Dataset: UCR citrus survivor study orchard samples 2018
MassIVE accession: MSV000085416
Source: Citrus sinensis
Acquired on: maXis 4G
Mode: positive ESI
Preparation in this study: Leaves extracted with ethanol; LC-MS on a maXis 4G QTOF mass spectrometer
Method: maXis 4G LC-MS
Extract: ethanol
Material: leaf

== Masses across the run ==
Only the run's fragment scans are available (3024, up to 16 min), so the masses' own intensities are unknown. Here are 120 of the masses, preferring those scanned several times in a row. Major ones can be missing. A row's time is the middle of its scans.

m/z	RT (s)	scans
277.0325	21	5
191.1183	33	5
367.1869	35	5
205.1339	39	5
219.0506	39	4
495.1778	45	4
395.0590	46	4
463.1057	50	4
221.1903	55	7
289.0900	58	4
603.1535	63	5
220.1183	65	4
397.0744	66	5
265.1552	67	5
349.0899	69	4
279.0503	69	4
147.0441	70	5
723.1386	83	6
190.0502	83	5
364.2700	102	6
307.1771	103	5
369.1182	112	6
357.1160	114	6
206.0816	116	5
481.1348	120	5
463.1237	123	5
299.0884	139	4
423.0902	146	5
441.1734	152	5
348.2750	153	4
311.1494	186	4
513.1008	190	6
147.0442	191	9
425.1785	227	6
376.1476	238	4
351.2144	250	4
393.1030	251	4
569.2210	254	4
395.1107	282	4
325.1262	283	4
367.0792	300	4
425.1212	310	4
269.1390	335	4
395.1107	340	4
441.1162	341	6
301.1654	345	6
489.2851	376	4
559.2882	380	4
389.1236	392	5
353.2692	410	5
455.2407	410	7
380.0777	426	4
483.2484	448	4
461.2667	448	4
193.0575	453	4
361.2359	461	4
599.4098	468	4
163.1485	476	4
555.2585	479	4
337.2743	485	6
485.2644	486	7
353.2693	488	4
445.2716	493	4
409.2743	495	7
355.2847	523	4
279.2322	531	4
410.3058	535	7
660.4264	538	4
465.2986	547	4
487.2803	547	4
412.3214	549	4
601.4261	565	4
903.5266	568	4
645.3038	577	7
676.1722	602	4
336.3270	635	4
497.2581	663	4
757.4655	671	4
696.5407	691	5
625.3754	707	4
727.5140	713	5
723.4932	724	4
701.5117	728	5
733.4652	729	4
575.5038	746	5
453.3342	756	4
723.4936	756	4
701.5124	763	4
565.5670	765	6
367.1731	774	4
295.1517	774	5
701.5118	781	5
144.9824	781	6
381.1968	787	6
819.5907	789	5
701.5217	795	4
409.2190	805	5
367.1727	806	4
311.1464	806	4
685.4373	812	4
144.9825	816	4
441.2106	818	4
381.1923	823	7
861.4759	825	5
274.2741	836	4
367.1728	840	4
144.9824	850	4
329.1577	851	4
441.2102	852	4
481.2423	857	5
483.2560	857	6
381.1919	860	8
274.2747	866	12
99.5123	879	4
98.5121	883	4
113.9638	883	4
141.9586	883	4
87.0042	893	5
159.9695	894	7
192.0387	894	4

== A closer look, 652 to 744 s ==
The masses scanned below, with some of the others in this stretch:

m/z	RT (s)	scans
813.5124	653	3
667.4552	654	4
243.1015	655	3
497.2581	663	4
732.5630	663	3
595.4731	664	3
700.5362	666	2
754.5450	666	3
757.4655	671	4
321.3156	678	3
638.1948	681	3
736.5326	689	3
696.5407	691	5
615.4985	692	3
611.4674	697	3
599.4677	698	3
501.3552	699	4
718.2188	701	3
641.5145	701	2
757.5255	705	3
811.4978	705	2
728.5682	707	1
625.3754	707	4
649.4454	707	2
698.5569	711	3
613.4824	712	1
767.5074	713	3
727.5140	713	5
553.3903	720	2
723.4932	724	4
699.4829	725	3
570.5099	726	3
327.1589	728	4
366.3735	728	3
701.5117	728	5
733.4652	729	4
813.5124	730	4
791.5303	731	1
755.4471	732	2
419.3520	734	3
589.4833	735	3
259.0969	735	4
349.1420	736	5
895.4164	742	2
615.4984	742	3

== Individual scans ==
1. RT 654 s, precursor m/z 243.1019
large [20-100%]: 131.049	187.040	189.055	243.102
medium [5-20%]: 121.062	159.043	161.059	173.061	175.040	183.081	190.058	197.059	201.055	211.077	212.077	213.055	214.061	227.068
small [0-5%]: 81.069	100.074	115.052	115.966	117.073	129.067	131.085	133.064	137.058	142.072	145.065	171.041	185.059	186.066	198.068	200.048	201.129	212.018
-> The ion is C15H15O3+. Likely class: Coumarins and derivatives.

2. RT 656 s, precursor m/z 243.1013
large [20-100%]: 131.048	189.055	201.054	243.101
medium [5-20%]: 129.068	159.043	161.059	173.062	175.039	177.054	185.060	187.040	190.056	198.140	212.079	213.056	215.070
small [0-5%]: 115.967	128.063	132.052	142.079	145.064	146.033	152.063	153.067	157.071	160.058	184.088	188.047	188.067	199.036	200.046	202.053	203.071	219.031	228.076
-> The ion is C15H15O3+.

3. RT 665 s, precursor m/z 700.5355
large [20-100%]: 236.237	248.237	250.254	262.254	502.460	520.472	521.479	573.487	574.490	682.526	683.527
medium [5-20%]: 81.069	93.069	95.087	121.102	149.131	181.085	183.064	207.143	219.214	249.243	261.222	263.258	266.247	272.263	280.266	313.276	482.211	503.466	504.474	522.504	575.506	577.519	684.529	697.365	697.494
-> Lipid HexCer 33:2;O3 (C39H73NO9, [M+H]+); chains and positions are not fixed.

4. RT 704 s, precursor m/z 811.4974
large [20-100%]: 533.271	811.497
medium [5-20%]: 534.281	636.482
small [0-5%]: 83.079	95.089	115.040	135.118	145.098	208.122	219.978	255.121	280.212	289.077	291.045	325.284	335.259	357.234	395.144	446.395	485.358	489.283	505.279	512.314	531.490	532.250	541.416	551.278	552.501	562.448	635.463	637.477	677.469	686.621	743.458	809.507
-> Losses from the precursor: C6H8O6 to 635.463. Ion formula probably C45H72NaO11+.

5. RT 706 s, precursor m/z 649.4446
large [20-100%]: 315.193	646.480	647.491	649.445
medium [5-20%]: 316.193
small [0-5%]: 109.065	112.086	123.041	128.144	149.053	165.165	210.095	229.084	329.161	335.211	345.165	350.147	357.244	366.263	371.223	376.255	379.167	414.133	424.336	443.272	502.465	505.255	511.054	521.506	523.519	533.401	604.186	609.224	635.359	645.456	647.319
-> Small ions: 128.144 C8H18N+, 109.065 C7H9O+.

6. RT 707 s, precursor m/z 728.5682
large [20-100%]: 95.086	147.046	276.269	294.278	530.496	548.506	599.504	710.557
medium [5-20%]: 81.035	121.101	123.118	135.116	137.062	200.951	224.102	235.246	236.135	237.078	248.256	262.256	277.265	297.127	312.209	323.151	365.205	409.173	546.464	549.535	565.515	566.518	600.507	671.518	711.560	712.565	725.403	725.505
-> The ion is C41H78NO9+. Likely class: Sphingolipids.

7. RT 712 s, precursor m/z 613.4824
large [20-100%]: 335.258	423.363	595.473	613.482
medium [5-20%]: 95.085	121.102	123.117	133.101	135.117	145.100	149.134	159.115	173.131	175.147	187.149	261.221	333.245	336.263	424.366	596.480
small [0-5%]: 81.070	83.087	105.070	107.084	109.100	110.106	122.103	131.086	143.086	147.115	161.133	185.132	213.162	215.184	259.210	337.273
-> Ion C39H65O5+, likely [M+H]+ of C39H64O5; structure open.

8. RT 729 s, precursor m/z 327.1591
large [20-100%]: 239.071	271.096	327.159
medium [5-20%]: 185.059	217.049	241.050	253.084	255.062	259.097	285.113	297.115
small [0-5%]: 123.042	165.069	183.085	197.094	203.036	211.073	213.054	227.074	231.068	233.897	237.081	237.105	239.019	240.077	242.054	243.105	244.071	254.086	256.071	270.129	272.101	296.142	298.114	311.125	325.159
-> Losses from the precursor: C4H8 to 271.096, C5H8 to 259.097. Ion C20H23O4+, likely [M+H]+ of C20H22O4; structure open.

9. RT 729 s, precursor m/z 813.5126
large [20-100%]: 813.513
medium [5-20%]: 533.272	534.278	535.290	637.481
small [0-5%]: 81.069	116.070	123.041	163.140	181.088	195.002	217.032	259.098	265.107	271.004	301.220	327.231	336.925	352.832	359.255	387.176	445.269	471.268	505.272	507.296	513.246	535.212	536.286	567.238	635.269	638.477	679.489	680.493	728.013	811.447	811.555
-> Losses from the precursor: C6H8O6 to 637.481. Ion formula probably C45H74NaO11+.

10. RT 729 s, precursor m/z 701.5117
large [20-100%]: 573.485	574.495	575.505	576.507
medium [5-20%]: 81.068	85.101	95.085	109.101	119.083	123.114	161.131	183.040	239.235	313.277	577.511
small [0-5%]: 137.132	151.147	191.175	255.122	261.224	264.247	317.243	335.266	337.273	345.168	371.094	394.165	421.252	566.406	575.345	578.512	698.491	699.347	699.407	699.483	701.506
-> [M+H]+ of C39H73O8P; probably 1-palmitoyl-2-linoleoyl-glycero-3-phosphoethanol, CCCCCC=CCC=CCCCCCCCC(=O)OC(COC(=O)CCCCCCCCCCCCCCC)COP(=O)(O)OCC or a near isomer. Likely class: Glycerophospholipids. A better scan would help confirm this.
Candidates for C39H73O8P [M+H]+, with the chance of each:
1-palmitoyl-2-linoleoyl-glycero-3-phosphoethanol, CCCCCC=CCC=CCCCCCCCC(=O)OC(COC(=O)CCCCCCCCCCCCCCC)COP(=O)(O)OCC (17%)
CCCCCCCC=CCCCCCCCC(=O)OCC(COP(=O)(O)OCC)OC(=O)CCCCCCCC=CCCCCCCC (3%)
CCCCCC=CCC=CCCCCCCCC(=O)OCC(COP(=O)(O)OCC)OC(=O)CCCCCCCCCCCCCCC (3%)
CCCCC=CCC=CCCCCCCCC(=O)OC(COC(=O)CCCCCCCCCCCCCCCC)COP(=O)(O)OCC (3%)
something else (74%)

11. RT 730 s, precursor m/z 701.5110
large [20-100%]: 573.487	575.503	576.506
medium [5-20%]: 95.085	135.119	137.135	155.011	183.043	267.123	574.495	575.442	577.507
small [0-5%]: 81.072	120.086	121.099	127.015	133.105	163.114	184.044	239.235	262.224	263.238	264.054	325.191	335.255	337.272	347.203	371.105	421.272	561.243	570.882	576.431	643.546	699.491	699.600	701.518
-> Tentatively 1-palmitoyl-2-linoleoyl-glycero-3-phosphoethanol, CCCCCC=CCC=CCCCCCCCC(=O)OC(COC(=O)CCCCCCCCCCCCCCC)COP(=O)(O)OCC or a related isomer (C39H73O8P, [M+H]+).

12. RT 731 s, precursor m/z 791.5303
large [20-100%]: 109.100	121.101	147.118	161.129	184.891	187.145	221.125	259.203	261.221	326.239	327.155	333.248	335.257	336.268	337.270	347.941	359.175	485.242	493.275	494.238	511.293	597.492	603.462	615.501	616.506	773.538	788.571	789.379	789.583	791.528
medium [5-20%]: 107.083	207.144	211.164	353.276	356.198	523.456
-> Small ions: 161.129 C7H17N2O2+, 121.101 C9H13+.

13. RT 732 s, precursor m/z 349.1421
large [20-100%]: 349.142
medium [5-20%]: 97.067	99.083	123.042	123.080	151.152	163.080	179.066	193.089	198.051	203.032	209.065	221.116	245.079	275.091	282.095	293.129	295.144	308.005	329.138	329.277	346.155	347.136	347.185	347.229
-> The ion is C20H22NaO4+. Another ion of the same compound would help confirm this.

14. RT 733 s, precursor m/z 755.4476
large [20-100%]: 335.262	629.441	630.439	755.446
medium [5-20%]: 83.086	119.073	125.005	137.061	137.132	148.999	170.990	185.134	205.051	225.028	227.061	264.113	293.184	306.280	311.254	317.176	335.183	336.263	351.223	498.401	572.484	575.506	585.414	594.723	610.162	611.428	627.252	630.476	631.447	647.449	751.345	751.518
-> Small ions: 137.132 C10H17+, 83.086 C6H11+.

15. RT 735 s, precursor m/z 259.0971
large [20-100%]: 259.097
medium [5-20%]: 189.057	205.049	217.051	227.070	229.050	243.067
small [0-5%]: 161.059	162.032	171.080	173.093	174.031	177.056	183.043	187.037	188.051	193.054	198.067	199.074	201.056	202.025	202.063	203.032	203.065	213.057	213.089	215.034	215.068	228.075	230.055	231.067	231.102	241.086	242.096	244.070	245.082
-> Losses from the precursor: CH4O to 227.070, C3H6 to 217.051. The ion is C15H15O4+. May be an in-source fragment.

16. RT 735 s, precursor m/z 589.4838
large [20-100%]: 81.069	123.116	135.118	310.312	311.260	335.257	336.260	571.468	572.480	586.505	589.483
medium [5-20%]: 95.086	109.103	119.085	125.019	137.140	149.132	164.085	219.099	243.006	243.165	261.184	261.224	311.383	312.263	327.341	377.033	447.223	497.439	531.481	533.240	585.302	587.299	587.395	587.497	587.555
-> Ion formula probably C37H65O5+.

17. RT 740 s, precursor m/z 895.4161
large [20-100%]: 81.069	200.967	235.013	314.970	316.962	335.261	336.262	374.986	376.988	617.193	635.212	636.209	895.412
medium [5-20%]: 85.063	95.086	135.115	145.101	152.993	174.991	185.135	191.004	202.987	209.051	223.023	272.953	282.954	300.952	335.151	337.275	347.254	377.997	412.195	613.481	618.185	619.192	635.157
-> Small ions: 145.101 C11H13+, 95.086 C7H11+, 81.069 C6H9+.

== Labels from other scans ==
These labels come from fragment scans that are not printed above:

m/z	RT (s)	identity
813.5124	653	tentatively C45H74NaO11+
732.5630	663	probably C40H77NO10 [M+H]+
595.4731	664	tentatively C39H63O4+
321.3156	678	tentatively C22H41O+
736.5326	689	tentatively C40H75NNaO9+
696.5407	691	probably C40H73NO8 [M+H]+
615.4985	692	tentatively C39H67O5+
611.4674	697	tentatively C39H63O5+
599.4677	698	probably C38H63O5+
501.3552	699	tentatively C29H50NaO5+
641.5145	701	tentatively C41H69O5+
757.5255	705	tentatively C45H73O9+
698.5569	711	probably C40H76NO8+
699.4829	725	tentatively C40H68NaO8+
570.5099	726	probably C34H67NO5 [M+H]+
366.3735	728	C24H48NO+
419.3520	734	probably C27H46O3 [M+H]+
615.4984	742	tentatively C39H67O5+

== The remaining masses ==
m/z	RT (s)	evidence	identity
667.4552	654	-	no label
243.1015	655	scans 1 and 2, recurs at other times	C15H15O3+ (perhaps background, or a peak's tail)
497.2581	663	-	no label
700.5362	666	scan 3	HexCer 33:2;O3, C39H73NO9 [M+H]+
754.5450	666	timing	probably [M+Na]+ of the molecule that gives 732.5630 (C40H77NO10)
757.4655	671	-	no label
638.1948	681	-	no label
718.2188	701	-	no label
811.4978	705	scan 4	tentatively C45H72NaO11+
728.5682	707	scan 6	C41H78NO9+
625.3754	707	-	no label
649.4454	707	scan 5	no label
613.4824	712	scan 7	probably C39H64O5 [M+H]+
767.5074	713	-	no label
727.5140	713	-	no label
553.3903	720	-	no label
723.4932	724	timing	probably [M+Na]+ of the molecule that gives 701.5117 (C39H73O8P)
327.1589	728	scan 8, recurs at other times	probably C20H22O4 [M+H]+ (perhaps background, or a peak's tail)
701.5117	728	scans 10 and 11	likely 1-palmitoyl-2-linoleoyl-glycero-3-phosphoethanol or an isomer, C39H73O8P [M+H]+
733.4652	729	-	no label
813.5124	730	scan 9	tentatively C45H74NaO11+
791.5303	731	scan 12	no label
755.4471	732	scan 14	no label
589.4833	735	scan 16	tentatively C37H65O5+
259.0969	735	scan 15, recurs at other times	probably C15H15O4+ (perhaps background, or a peak's tail)
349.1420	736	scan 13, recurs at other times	probably C20H22NaO4+ (perhaps background, or a peak's tail)
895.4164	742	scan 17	no label

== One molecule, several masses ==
- At 663 s, 2 masses probably come from one molecule, C40H77NO10: 732.5630 [M+H]+ and 754.5450 [M+Na]+.
- At 728 s, 2 masses probably come from one molecule, likely 1-palmitoyl-2-linoleoyl-glycero-3-phosphoethanol or an isomer (C39H73O8P): 701.5117 [M+H]+ and 723.4932 [M+Na]+.